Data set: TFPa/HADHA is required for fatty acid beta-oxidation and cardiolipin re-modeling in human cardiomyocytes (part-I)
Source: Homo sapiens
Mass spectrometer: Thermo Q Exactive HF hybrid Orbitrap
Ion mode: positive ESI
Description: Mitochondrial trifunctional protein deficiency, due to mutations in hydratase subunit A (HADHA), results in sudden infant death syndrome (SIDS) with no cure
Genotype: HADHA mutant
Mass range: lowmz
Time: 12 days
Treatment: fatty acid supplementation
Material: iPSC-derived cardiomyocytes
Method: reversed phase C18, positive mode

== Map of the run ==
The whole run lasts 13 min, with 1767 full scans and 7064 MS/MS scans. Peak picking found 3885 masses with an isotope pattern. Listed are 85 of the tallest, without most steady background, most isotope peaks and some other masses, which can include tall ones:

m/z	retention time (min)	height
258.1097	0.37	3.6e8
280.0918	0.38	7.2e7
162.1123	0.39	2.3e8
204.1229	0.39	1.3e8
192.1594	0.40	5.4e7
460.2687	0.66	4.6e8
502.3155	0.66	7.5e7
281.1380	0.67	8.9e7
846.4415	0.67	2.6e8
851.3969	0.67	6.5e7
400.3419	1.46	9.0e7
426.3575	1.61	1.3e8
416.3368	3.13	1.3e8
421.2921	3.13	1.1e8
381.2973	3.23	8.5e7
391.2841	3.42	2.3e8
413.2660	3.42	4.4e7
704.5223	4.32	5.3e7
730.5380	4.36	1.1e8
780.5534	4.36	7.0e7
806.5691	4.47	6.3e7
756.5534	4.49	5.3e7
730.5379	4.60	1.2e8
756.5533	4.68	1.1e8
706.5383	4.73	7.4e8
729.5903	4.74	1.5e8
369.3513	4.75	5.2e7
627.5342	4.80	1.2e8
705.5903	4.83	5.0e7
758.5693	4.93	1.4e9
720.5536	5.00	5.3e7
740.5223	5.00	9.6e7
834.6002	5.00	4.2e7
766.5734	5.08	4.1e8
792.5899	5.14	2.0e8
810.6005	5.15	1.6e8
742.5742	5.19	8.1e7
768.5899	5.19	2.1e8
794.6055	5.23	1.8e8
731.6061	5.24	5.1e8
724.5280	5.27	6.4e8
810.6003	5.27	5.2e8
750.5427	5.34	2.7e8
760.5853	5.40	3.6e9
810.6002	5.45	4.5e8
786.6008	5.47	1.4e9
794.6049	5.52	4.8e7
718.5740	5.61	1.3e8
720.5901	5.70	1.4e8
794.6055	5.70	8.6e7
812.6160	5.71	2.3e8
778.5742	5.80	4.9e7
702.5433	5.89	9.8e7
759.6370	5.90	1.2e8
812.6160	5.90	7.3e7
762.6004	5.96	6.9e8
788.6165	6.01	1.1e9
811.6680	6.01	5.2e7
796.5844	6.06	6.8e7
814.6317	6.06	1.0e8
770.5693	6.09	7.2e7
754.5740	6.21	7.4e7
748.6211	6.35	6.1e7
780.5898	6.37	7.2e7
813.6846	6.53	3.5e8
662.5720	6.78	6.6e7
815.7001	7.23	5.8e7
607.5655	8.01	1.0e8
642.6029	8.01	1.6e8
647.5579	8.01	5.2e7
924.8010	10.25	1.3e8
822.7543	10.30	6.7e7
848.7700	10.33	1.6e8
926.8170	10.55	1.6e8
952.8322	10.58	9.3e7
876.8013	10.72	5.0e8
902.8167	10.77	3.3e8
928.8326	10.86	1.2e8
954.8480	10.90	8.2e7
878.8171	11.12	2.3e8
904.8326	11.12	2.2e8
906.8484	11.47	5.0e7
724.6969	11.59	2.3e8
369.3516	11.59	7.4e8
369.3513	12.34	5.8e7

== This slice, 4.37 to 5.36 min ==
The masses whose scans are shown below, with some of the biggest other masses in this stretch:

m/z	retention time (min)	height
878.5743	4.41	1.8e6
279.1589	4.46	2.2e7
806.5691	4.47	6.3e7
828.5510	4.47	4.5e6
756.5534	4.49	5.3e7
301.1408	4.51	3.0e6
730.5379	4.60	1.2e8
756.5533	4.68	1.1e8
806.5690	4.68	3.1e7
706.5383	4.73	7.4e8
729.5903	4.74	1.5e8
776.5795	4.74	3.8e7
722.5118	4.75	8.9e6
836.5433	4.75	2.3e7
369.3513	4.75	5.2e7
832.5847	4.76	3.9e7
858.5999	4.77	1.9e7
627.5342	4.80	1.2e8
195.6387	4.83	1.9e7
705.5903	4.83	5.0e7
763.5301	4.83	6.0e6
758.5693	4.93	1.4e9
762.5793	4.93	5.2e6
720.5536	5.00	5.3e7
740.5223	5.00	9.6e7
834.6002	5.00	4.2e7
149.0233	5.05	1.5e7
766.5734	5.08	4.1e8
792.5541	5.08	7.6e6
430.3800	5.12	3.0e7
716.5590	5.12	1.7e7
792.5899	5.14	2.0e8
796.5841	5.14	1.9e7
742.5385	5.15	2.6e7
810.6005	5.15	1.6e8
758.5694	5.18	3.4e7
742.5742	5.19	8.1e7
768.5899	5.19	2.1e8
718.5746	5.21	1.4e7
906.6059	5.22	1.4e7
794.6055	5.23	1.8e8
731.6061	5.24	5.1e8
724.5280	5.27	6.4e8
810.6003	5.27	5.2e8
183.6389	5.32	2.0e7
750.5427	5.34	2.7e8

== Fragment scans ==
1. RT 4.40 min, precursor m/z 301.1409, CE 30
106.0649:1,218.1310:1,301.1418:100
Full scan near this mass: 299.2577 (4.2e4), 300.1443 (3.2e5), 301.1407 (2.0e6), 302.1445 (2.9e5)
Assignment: Ion formula C16H22NaO4+; adduct and structure open. A better scan would help confirm this.
Ranked candidates for C16H22O4 [M+Na]+: Dibutyl phthalate, CCCCOC(=O)c1ccccc1C(=O)OCCCC 0.10 | none of these 0.90
Assigned peaks: m/z 218.1310 C14H18O2+• | m/z 301.1418 precursor

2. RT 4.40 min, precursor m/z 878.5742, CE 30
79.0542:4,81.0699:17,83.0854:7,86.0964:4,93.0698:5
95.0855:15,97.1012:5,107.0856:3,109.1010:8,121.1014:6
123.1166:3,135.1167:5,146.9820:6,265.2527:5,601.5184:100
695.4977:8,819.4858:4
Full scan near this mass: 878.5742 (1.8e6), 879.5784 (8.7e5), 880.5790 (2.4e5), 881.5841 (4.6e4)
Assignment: C45H85NO13P+; most likely C45H81O13P as [M+NH4]+. No structure assigned.
Assigned peaks: m/z 81.0699 C6H9+ | m/z 83.0854 C6H11+ | m/z 93.0698 C7H9+ | m/z 95.0855 C7H11+ | m/z 97.1012 C7H13+ | m/z 109.1010 C8H13+ | m/z 121.1014 C9H13+ | m/z 135.1167 C10H15+ | m/z 265.2527 C18H33O+ | m/z 601.5184 C39H69O4+

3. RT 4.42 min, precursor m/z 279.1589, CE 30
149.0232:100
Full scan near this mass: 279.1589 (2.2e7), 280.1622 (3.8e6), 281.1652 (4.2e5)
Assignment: C16H23O4+; most likely C16H22O4 as [M+H]+. No structure assigned.
Ranked candidates for C16H22O4 [M+H]+: Dibutyl phthalate, CCCCOC(=O)c1ccccc1C(=O)OCCCC 0.44 | Diisobutyl phthalate, CC(C)COC(=O)c1ccccc1C(=O)OCC(C)C 0.05 | Octyl hydrogen phthalate, CCCCCCCCOC(=O)c1ccccc1C(=O)O 0.05 | none of these 0.46
Assigned peaks: m/z 149.0232 C8H5O3+ (loss of C8H18O)

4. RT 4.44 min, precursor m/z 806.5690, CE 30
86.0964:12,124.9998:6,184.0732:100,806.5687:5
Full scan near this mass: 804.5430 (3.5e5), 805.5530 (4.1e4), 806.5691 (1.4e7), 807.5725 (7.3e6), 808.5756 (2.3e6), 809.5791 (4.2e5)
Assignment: Lipid PC 38:6 (C46H80NO8P, [M+H]+); chains and positions are not fixed.
Assigned peaks: m/z 86.0964 C5H12N+ | m/z 124.9998 C2H6O4P+ | m/z 184.0732 C5H15NO4P+ | m/z 806.5687 precursor

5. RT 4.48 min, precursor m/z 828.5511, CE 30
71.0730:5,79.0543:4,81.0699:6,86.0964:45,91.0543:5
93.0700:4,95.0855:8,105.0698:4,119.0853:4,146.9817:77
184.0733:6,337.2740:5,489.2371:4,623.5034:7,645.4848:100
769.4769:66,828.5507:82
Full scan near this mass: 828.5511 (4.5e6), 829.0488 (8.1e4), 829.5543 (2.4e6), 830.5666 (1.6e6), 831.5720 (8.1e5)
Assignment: Elutes with scan 4, and the two masses fit one molecule, C46H80NO8P, as [M+H]+ there and [M+Na]+ here. So this ion is probably C46H80NNaO8P+.
Assigned peaks: m/z 81.0699 C6H9+ | m/z 86.0964 C5H12N+ | m/z 91.0543 C7H7+ | m/z 93.0700 C7H9+ | m/z 95.0855 C7H11+ | m/z 146.9817 C2H5NaO4P+ | m/z 337.2740 C21H37O3+ | m/z 489.2371 C25H39NaO6P+ | m/z 623.5034 C41H67O4+ | m/z 769.4769 C43H71NaO8P+ (loss of C3H9N) | m/z 828.5507 precursor

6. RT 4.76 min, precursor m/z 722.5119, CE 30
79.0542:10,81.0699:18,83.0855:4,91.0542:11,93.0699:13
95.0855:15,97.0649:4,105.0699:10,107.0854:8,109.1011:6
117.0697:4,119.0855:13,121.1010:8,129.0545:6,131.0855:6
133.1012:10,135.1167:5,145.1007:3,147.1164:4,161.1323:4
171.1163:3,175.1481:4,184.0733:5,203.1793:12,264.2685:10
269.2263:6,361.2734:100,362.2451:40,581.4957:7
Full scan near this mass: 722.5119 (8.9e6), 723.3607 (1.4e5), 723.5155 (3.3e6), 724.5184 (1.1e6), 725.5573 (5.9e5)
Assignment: Lipid PE O-36:6 (C41H72NO7P, [M+H]+); chains and positions are not fixed.
Assigned peaks: m/z 79.0542 C6H7+ | m/z 81.0699 C6H9+ | m/z 83.0855 C6H11+ | m/z 91.0542 C7H7+ | m/z 93.0699 C7H9+ | m/z 95.0855 C7H11+ | m/z 97.0649 C6H9O+ | m/z 105.0699 C8H9+ | m/z 107.0854 C8H11+ | m/z 109.1011 C8H13+ | m/z 119.0855 C9H11+ | m/z 121.1010 C9H13+ | m/z 129.0545 C6H9O3+ | m/z 131.0855 C10H11+ | m/z 133.1012 C10H13+ | m/z 135.1167 C10H15+ | m/z 147.1164 C11H15+ | m/z 184.0733 C5H15NO4P+ | m/z 203.1793 C15H23+ | m/z 264.2685 C18H34N+ | m/z 269.2263 C20H29+ | m/z 361.2734 C23H37O3+ | m/z 362.2451 C18H37NO4P+

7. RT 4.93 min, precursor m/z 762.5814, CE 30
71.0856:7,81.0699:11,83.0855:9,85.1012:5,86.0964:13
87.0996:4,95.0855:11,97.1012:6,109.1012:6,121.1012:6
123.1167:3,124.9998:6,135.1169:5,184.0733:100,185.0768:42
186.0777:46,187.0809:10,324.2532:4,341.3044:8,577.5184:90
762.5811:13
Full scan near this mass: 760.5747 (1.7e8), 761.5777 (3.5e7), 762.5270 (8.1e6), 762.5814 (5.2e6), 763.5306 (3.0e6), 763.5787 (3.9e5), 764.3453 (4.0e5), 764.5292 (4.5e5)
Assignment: Fragments with one fitting formula: 135.1169 C10H15+, 121.1012 C9H13+, 109.1012 C8H13+, 97.1012 C7H13+, 95.0855 C7H11+, 86.0964 C5H12N+, 85.1012 C6H13+, 83.0855 C6H11+, 81.0699 C6H9+, 71.0856 C5H11+. No confident formula. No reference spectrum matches. The spectrum may be mixed.

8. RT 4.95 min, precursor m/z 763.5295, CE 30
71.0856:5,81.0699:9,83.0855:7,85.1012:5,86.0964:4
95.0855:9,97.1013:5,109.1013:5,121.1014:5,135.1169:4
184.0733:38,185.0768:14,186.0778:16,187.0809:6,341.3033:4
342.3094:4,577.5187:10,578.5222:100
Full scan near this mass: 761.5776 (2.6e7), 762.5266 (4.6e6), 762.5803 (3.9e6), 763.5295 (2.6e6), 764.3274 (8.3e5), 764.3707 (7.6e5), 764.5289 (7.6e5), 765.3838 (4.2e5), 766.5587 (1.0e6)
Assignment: Tentative composition C40H77NO10P+. The selected precursor is its M+1 isotope peak.

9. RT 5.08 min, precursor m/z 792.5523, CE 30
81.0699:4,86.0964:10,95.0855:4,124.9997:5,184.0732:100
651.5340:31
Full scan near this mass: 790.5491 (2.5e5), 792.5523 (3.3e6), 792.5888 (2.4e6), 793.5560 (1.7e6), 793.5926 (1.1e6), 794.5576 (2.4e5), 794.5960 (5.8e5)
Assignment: Tentative composition C45H79NO8P+.
Assigned peaks: m/z 81.0699 C6H9+ | m/z 86.0964 C5H12N+ | m/z 95.0855 C7H11+ | m/z 124.9997 C2H6O4P+ | m/z 184.0732 C5H15NO4P+ | m/z 651.5340 C43H71O4+ (loss of C2H8NO4P)

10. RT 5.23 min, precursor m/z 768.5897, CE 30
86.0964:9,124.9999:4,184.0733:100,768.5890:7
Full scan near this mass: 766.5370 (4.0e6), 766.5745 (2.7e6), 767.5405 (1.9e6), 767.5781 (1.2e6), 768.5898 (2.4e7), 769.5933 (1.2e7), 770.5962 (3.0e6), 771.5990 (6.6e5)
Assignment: Ion formula C44H83NO7P+; adduct and structure open.
Assigned peaks: m/z 86.0964 C5H12N+ | m/z 124.9999 C2H6O4P+ | m/z 184.0733 C5H15NO4P+ | m/z 768.5890 precursor

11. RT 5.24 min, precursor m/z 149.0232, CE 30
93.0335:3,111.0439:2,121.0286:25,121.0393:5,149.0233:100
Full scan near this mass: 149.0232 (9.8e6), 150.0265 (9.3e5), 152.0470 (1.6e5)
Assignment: Ion formula C8H5O3+; adduct and structure open. Possibly formed in the source.
Assigned peaks: m/z 93.0335 C6H5O+ (loss of C2O2) | m/z 121.0286 C7H5O2+ (loss of CO) | m/z 149.0233 precursor

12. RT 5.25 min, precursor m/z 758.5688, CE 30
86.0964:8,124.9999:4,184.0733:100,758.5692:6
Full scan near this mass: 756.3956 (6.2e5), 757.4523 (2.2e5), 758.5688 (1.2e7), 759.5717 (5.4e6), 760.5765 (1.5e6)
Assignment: Lipid PC 34:2 (C42H80NO8P, [M+H]+); chains and positions are not fixed.
Assigned peaks: m/z 86.0964 C5H12N+ | m/z 124.9999 C2H6O4P+ | m/z 184.0733 C5H15NO4P+ | m/z 758.5692 precursor

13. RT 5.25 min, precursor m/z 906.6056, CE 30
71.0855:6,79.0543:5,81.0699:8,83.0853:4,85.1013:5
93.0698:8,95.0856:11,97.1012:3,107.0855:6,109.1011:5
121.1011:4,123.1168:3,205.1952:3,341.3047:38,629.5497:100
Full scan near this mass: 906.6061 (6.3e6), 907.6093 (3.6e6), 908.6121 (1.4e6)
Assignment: PI 38:3, C47H85O13P, [M+NH4]+; phosphatidylinositol by its class-specific fragments. Only the total of carbons and double bonds is known.
Assigned peaks: m/z 71.0855 C5H11+ | m/z 79.0543 C6H7+ | m/z 81.0699 C6H9+ | m/z 85.1013 C6H13+ | m/z 93.0698 C7H9+ | m/z 95.0856 C7H11+ | m/z 107.0855 C8H11+ | m/z 109.1011 C8H13+ | m/z 121.1011 C9H13+ | m/z 341.3047 C21H41O3+ | m/z 629.5497 C41H73O4+

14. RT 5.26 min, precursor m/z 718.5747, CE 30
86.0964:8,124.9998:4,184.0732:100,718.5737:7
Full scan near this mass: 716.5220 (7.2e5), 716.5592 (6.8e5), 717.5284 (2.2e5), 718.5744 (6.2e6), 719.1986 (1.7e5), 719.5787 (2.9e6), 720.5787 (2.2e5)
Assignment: C40H81NO7P+; most likely C40H80NO7P as [M+H]+. No structure assigned.
Assigned peaks: m/z 86.0964 C5H12N+ | m/z 184.0732 C5H15NO4P+ | m/z 718.5737 precursor

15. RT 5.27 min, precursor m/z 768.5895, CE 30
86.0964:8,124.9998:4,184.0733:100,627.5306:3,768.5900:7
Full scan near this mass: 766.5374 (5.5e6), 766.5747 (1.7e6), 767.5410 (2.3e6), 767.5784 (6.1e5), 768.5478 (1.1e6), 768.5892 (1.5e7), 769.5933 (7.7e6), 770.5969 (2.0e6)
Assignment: Lipid PC O-36:4 (C44H82NO7P, [M+H]+); chains and positions are not fixed.
Assigned peaks: m/z 86.0964 C5H12N+ | m/z 184.0733 C5H15NO4P+ | m/z 768.5900 precursor

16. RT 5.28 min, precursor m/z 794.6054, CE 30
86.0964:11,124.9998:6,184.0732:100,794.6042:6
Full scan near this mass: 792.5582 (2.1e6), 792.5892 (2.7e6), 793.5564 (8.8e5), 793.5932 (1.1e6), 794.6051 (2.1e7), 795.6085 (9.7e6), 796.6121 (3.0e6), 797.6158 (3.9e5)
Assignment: C46H85NO7P+; most likely C46H84NO7P as [M+H]+. No structure assigned.
Assigned peaks: m/z 86.0964 C5H12N+ | m/z 124.9998 C2H6O4P+ | m/z 184.0732 C5H15NO4P+ | m/z 794.6042 precursor

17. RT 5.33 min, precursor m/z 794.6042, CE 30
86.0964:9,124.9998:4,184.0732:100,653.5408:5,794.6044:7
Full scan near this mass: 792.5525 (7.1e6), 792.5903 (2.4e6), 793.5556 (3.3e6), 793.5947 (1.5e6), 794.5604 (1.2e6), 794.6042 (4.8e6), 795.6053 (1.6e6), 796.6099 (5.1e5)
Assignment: Lipid: PC O-38:5 (C46H84NO7P, [M+H]+). Only the total of carbons and double bonds is known.
Assigned peaks: m/z 86.0964 C5H12N+ | m/z 124.9998 C2H6O4P+ | m/z 184.0732 C5H15NO4P+ | m/z 794.6044 precursor

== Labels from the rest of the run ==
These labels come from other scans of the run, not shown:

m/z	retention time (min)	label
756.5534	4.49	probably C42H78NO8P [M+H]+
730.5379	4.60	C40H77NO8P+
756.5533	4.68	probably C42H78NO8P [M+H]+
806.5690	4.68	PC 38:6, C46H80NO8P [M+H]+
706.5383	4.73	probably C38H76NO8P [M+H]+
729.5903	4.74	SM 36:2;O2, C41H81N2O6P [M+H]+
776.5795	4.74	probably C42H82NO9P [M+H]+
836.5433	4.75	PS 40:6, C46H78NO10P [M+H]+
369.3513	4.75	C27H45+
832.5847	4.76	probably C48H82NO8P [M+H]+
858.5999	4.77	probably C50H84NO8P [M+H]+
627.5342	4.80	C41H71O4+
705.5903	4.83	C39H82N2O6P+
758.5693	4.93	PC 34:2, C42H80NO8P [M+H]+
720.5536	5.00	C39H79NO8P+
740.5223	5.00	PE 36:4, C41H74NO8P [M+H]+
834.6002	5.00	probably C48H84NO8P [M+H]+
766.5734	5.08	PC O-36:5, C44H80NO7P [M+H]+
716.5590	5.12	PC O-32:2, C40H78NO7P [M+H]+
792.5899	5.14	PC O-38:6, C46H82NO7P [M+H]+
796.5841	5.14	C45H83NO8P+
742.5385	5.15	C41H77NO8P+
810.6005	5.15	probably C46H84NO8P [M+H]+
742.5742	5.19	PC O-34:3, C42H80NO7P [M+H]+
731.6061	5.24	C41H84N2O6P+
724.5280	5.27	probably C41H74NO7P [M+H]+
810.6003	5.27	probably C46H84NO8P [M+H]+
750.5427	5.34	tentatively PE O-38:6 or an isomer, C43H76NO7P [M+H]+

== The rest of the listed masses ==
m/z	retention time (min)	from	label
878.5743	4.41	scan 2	probably C45H81O13P [M+NH4]+
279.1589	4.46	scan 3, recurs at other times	probably C16H22O4 [M+H]+ (perhaps background, or a peak's tail)
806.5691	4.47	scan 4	PC 38:6, C46H80NO8P [M+H]+
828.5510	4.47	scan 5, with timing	probably [M+Na]+ of the molecule that gives 806.5691 (PC 38:6)
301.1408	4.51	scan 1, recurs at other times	probably C16H22NaO4+ (perhaps background, or a peak's tail)
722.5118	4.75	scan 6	PE O-36:6, C41H72NO7P [M+H]+
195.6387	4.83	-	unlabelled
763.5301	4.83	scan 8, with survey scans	probably an isotope peak of 762.5275
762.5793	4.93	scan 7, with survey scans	probably an isotope peak of 758.5693
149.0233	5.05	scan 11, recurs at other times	C8H5O3+ (perhaps background, or a peak's tail)
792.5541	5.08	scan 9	tentatively C45H79NO8P+
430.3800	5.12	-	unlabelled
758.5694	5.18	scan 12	PC 34:2, C42H80NO8P [M+H]+
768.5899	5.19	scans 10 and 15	PC O-36:4, C44H82NO7P [M+H]+
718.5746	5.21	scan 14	probably C40H80NO7P [M+H]+
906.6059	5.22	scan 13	PI 38:3, C47H85O13P [M+NH4]+
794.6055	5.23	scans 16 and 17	PC O-38:5, C46H84NO7P [M+H]+
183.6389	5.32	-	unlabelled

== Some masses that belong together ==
- At 4.47 min, 2 masses probably come from one molecule, PC 38:6 (C46H80NO8P): 806.5691 [M+H]+ and 828.5510 [M+Na]+.